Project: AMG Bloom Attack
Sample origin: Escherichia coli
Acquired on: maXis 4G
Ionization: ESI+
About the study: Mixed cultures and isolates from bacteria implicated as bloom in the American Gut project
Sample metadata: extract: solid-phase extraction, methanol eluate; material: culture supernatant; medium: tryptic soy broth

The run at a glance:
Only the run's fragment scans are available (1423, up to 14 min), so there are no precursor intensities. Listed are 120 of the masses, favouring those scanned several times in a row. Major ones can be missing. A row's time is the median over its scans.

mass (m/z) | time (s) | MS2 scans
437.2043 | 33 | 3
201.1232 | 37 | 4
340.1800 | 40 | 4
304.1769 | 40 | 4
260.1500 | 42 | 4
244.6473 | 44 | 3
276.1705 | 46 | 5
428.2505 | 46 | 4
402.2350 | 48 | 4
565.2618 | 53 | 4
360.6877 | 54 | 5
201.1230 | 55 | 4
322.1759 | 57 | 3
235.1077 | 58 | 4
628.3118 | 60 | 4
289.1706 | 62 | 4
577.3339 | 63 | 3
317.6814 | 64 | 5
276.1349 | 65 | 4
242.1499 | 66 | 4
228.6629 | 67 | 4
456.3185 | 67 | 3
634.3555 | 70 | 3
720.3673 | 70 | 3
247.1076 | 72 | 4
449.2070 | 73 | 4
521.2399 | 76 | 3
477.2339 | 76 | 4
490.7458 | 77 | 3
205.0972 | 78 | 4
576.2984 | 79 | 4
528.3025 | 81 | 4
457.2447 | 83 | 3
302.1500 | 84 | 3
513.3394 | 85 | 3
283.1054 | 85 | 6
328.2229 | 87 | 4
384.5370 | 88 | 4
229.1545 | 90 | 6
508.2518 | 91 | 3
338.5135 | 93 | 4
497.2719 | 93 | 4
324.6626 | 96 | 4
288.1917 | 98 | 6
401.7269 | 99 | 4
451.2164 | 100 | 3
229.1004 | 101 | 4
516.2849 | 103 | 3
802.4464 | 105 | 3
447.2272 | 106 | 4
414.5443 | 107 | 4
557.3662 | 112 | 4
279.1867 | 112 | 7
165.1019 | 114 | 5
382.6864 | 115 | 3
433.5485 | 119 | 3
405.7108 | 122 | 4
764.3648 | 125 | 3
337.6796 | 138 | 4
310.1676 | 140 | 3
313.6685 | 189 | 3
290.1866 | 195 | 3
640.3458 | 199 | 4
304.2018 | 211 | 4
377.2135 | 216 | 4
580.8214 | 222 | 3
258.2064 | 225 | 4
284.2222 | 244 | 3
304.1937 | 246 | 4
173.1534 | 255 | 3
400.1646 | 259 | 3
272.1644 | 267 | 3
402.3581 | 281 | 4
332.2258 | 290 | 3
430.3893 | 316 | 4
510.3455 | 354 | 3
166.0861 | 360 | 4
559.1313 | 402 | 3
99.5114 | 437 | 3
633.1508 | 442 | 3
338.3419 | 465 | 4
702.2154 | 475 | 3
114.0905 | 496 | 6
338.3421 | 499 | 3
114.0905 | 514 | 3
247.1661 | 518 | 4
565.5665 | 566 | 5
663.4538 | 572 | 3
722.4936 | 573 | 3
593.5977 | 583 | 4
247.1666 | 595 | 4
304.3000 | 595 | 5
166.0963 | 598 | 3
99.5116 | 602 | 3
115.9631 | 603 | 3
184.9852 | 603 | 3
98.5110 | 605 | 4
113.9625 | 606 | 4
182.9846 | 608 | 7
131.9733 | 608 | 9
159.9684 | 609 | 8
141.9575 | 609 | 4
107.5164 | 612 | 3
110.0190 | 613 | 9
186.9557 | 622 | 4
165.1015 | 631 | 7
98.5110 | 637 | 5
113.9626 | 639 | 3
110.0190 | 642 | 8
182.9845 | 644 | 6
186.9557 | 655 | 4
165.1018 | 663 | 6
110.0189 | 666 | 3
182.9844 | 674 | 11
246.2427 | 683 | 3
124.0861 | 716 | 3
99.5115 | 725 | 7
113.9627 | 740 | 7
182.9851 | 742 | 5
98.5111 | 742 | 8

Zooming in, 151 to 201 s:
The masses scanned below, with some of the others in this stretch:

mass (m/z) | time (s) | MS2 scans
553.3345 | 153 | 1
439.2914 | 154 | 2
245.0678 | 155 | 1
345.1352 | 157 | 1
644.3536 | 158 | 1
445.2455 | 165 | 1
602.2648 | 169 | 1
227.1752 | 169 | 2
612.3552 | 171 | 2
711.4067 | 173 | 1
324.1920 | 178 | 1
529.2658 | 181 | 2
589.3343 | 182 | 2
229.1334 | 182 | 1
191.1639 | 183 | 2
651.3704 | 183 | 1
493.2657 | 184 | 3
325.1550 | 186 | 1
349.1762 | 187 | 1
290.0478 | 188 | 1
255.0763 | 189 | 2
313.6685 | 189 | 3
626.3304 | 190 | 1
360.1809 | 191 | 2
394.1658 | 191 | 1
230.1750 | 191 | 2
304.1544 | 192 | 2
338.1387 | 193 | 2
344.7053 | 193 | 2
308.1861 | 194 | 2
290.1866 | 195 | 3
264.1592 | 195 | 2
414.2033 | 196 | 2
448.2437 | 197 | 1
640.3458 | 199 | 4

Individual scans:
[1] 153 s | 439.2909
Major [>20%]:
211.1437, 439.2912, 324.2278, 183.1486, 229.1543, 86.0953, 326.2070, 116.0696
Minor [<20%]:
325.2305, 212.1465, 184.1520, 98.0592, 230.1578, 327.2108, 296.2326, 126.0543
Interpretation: Ion C22H39N4O5+, likely [M+H]+ of C22H38N4O5; structure open. Likely class: Polypeptides.
Fragment ions:
439.2912 C22H39N4O5+ precursor
324.2278 C17H30N3O3+ loss of C5H9NO2
229.1543 C11H21N2O3+
211.1437 C11H19N2O2+
183.1486 C10H19N2O+
116.0696 C5H10NO2+
98.0592 C5H8NO+
86.0953 C5H12N+
Structure candidates for C22H38N4O5 [M+H]+, most likely first:
CC(C)CC(N)C(=O)N1CCCC1C(=O)NC(CC(C)C)C(=O)N1CCCC1C(=O)O (in silico) 0.07
CCC(C)C(N)C(=O)N1CCCC1C(=O)NC(CC(C)C)C(=O)N1CCCC1C(=O)O (in silico) 0.04
CCC(C)C(NC(=O)C1CCCN1C(=O)C(N)CC(C)C)C(=O)N1CCCC1C(=O)O (in silico) 0.03
not listed 0.86

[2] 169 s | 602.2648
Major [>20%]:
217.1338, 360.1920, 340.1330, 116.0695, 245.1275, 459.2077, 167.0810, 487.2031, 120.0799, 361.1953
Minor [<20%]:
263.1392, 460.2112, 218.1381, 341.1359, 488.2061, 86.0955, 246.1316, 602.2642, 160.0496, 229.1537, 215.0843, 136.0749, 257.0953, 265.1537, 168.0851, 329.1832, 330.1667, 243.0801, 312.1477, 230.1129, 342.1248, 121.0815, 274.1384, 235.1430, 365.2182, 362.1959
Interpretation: Ion C29H40N5O7S+, likely [M+H]+ of C29H39N5O7S; structure open. Likely class: Polypeptides.
Fragment ions:
602.2642 C29H40N5O7S+ precursor
265.1537 C14H21N2O3+
245.1275 C14H17N2O2+
230.1129 C9H16N3O4+
229.1537 C11H21N2O3+
167.0810 C8H11N2O2+
160.0496 C8H6N3O+
136.0749 C8H10NO+
120.0799 C8H10N+
116.0695 C5H10NO2+
86.0955 C5H12N+
Structure candidates for C29H39N5O7S [M+H]+, most likely first:
CSCCC(NC(=O)C1CCC(=O)N1)C(=O)N1CCCC1C(=O)NC(Cc1ccccc1)C(=O)N1CCCC1C(=O)O (in silico) 0.21
not listed 0.79

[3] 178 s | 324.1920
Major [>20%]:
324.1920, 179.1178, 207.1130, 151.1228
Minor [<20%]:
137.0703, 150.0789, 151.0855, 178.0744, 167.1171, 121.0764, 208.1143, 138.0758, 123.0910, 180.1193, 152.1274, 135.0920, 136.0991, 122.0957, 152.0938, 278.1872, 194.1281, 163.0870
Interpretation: Ion C16H26N3O4+, likely [M+H]+ of C16H25N3O4; structure open. Likely class: Carboxylic acids and derivatives.
Fragment ions:
324.1920 C16H26N3O4+ precursor
278.1872 C15H24N3O2+ loss of CH2O2
207.1130 C11H15N2O2+ loss of C5H11NO2
179.1178 C10H15N2O+ loss of C6H11NO3
167.1171 C9H15N2O+ loss of C7H11NO3
151.1228 C9H15N2+ loss of C7H11NO4
151.0855 C8H11N2O+ loss of C8H15NO3
137.0703 C7H9N2O+ loss of C9H17NO3
135.0920 C8H11N2+ loss of C8H15NO4
123.0910 C7H11N2+
122.0957 C8H12N+
121.0764 C7H9N2+

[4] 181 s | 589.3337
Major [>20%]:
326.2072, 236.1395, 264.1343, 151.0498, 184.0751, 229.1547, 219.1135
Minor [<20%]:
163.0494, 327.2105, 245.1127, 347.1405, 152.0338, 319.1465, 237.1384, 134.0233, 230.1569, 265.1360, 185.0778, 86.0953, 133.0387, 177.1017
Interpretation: Ion C29H45N6O7+, likely [M+H]+ of C29H44N6O7; structure open.
Fragment ions:
237.1384 C16H17N2+
229.1547 C11H21N2O3+
184.0751 C12H10NO+
163.0494 C8H7N2O2+
152.0338 C7H6NO3+
151.0498 C7H7N2O2+
134.0233 C7H4NO2+

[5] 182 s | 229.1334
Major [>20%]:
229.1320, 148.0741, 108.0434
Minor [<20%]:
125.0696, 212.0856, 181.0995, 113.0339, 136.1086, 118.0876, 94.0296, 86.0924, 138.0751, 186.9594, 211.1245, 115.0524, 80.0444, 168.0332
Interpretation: Ion C14H17N2O+, likely [M+H]+ of C14H16N2O; structure open.
Fragment ions:
229.1320 C14H17N2O+ precursor
148.0741 C9H10NO+ loss of C5H7N
125.0696 C6H9N2O+ loss of C8H8
115.0524 C9H7+ loss of C5H10N2O
108.0434 C6H6NO+ loss of C8H11N
94.0296 C5H4NO+ loss of C9H13N

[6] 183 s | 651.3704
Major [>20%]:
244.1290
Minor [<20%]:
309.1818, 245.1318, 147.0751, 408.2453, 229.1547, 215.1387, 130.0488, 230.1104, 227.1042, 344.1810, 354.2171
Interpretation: Ion C31H51N6O9+, likely [M+H]+ of C31H50N6O9; structure open.
Fragment ions:
244.1290 C10H18N3O4+
229.1547 C11H21N2O3+
215.1387 C10H19N2O3+
147.0751 C5H11N2O3+

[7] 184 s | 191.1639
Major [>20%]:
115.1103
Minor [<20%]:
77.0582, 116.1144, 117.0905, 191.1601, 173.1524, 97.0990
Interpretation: Ion C10H23O3+, likely [M+H]+ of C10H22O3; structure open. Likely class: Organooxygen compounds.
Fragment ions:
173.1524 C10H21O2+ loss of H2O
117.0905 C6H13O2+ loss of C4H10O
115.1103 C7H15O+ loss of C3H8O2
77.0582 C3H9O2+ loss of C7H14O
Structure candidates for C10H22O3 [M+H]+, most likely first:
1-(1-butoxypropan-2-yloxy)propan-2-ol, CCCCOCC(C)OCC(C)O 0.30
not listed 0.70

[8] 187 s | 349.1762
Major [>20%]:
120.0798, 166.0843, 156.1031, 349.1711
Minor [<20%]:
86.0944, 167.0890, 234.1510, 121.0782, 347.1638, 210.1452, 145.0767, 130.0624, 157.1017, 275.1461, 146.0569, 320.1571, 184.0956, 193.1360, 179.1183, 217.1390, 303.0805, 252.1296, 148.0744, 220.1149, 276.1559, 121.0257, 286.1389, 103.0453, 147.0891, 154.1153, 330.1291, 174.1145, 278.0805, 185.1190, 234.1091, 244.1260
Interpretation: Ion C18H25N2O5+, likely [M+H]+ of C18H24N2O5; structure open. Likely class: Carboxylic acids and derivatives.
Fragment ions:
276.1559 C16H22NO3+ loss of C2H3NO2
220.1149 C9H18NO5+ loss of C9H7N
184.0956 C9H14NO3+ loss of C9H11NO2
179.1183 C10H15N2O+ loss of C8H10O4
166.0843 C9H12NO2+ loss of C9H13NO3
157.1017 C12H13+ loss of C6H12N2O5
148.0744 C9H10NO+
145.0767 C9H9N2+
120.0798 C8H10N+
86.0944 C5H12N+
Structure candidates for C18H24N2O5 [M+H]+, most likely first:
CC(C)CC(NC(=O)CC=O)C(=O)NC(Cc1ccccc1)C(=O)O 0.10
not listed 0.90

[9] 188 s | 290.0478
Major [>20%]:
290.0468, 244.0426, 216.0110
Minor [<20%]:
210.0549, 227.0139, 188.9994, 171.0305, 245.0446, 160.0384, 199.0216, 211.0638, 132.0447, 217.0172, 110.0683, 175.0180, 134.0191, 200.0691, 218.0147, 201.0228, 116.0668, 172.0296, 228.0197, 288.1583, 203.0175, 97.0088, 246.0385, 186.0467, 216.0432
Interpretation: Ion C14H12NO4S+, likely [M+H]+ of C14H11NO4S; structure open. Likely class: Naphthalenes.
Fragment ions:
290.0468 C14H12NO4S+ precursor
244.0426 C13H10NO2S+ loss of CH2O2
227.0139 C13H7O2S+ loss of CH5NO2
216.0110 C11H6NO2S+ loss of C3H6O2
210.0549 C13H8NO2+ loss of CH4O2S
200.0691 C12H10NO2+ loss of C2H2O2S
199.0216 C12H7OS+ loss of C2H5NO3
160.0384 C9H6NO2+ loss of C5H6O2S
132.0447 C8H6NO+ loss of C6H6O3S
Structure candidates for C14H11NO4S [M+H]+, most likely first:
O=C1C2=C(SCCC(C(=O)O)N2)C(=O)c2ccccc21 (in silico) 0.20
not listed 0.80

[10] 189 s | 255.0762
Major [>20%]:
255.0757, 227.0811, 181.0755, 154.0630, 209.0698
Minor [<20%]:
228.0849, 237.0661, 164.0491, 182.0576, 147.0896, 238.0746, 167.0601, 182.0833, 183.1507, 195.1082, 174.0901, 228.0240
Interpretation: Ion C14H11N2O3+, likely [M+H]+ of C14H10N2O3; structure open.
Fragment ions:
255.0757 C14H11N2O3+ precursor
237.0661 C14H9N2O2+ loss of H2O
227.0811 C13H11N2O2+ loss of CO
209.0698 C13H9N2O+ loss of CH2O2
182.0576 C12H8NO+ loss of C2H3NO2
181.0755 C12H9N2+ loss of C2H2O3
154.0630 C11H8N+ loss of C3H3NO3
Structure candidates for C14H10N2O3 [M+H]+, most likely first:
9H-Pyrido(3,4-b)indole-3-carboxylic acid, 1-acetyl-, CC(=O)c1nc(C(=O)O)cc2c1[nH]c1ccccc12 0.15
O=C(O)c1cc2c([nH]c3ccccc32)c(C=CO)n1 (in silico) 0.10
not listed 0.75

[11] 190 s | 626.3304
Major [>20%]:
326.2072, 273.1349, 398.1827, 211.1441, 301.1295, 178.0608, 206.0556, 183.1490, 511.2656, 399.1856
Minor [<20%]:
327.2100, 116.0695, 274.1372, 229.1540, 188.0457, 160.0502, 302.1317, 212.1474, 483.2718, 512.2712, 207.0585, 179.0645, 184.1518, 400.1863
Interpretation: Ion C31H44N7O7+, likely [M+H]+ of C31H43N7O7; structure open. Likely class: Carboxylic acids and derivatives.
Fragment ions:
398.1827 C20H24N5O4+
229.1540 C11H21N2O3+
211.1441 C11H19N2O2+
206.0556 C9H8N3O3+
183.1490 C10H19N2O+
178.0608 C8H8N3O2+
160.0502 C8H6N3O+
116.0695 C5H10NO2+

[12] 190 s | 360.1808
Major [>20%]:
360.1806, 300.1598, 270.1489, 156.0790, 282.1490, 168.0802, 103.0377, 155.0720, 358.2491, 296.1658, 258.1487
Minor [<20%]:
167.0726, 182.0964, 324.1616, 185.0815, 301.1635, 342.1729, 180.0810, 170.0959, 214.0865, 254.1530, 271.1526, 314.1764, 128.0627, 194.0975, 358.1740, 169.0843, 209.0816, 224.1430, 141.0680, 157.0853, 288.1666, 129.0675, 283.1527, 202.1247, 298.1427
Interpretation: Ion C20H26NO5+, likely [M+H]+ of C20H25NO5; structure open.
Fragment ions:
314.1764 C19H24NO3+ loss of CH2O2
300.1598 C18H22NO3+ loss of C2H4O2
298.1427 C18H20NO3+ loss of C2H6O2
296.1658 C19H22NO2+ loss of CH2O2 + H2O
282.1490 C18H20NO2+ loss of C2H6O3
270.1489 C17H20NO2+ loss of C3H6O3
258.1487 C16H20NO2+ loss of C4H6O3
254.1530 C17H20NO+ loss of C3H6O4
224.1430 C16H18N+ loss of C4H8O5
214.0865 C13H12NO2+ loss of C7H14O3
185.0815 C9H13O4+ loss of C11H13NO
182.0964 C13H12N+ loss of C7H14O5
180.0810 C13H10N+ loss of C7H16O5
170.0959 C12H12N+ loss of C8H14O5
168.0802 C12H10N+ loss of C8H16O5
156.0790 C11H10N+
141.0680 C11H9+
129.0675 C10H9+
103.0377 C4H7O3+

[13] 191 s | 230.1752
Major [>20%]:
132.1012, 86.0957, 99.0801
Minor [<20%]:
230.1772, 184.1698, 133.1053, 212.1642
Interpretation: Ion C12H24NO3+, likely [M+H]+ of C12H23NO3; structure open. Likely class: Carboxylic acids and derivatives.
Fragment ions:
184.1698 C11H22NO+ loss of CH2O2
132.1012 C6H14NO2+ loss of C6H10O
99.0801 C6H11O+ loss of C6H13NO2
86.0957 C5H12N+ loss of C7H12O3

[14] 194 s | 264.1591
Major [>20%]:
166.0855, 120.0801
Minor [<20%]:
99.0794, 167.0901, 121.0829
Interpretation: Level 2: Phe-C6:0 | C15H21NO3 | [M+H]+ | C(CCC)CC(=O)NC(Cc1ccccc1)C(=O)O.
Fragment ions:
166.0855 C9H12NO2+ from *NC(Cc1ccccc1)C(=O)O
120.0801 C8H10N+ phenylalanine immonium
99.0794 C6H11O+ from *C(=O)CCCCC

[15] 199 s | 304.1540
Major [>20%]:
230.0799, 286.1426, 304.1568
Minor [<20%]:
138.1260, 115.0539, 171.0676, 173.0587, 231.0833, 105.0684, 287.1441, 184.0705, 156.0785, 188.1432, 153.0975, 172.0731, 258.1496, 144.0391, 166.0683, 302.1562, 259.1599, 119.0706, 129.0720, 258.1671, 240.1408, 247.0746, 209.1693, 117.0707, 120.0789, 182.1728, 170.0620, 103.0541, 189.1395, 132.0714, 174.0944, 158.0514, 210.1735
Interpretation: Ion C17H22NO4+, likely [M+H]+ of C17H21NO4; structure open.
Fragment ions:
286.1426 C17H20NO3+ loss of H2O
258.1496 C16H20NO2+ loss of CH2O2
230.0799 C13H12NO3+ loss of C4H10O
188.1432 C13H18N+ loss of C4H4O4
173.0587 C11H9O2+ loss of C6H13NO2
172.0731 C11H10NO+ loss of C6H12O3
156.0785 C11H10N+ loss of C6H12O4
138.1260 C9H16N+ loss of C8H6O4
120.0789 C8H10N+ loss of C9H12O4
119.0706 C5H11O3+ loss of C12H11NO
117.0707 C9H9+ loss of C8H13NO4
115.0539 C9H7+ loss of C8H15NO4
105.0684 C8H9+ loss of C9H13NO4
103.0541 C8H7+

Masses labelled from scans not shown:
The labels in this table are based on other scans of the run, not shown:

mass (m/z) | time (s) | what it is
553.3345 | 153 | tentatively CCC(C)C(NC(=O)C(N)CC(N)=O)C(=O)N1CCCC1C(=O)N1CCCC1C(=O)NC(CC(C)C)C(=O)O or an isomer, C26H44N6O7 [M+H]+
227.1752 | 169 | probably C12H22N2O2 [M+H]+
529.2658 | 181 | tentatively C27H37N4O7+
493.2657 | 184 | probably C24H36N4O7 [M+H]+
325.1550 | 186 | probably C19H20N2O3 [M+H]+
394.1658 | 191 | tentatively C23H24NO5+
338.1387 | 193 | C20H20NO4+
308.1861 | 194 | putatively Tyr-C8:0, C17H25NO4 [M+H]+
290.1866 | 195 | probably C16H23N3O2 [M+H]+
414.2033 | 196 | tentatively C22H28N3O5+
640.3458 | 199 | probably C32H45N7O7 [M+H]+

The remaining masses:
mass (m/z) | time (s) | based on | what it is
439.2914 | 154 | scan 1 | probably C22H38N4O5 [M+H]+
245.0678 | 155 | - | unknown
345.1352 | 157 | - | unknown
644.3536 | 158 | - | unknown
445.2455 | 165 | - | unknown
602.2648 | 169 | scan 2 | probably C29H39N5O7S [M+H]+
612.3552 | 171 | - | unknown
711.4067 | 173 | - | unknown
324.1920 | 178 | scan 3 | probably C16H25N3O4 [M+H]+
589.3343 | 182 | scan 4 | probably C29H44N6O7 [M+H]+
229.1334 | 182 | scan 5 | probably C14H16N2O [M+H]+
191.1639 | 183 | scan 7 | probably C10H22O3 [M+H]+
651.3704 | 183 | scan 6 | probably C31H50N6O9 [M+H]+
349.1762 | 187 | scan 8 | probably C18H24N2O5 [M+H]+
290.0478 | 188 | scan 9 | probably C14H11NO4S [M+H]+
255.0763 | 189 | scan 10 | probably C14H10N2O3 [M+H]+
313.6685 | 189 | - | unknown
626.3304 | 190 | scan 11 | probably C31H43N7O7 [M+H]+
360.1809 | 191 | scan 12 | probably C20H25NO5 [M+H]+
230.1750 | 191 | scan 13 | probably C12H23NO3 [M+H]+
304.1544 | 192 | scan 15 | probably C17H21NO4 [M+H]+
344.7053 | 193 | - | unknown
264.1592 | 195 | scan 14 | putatively Phe-C6:0, C15H21NO3 [M+H]+
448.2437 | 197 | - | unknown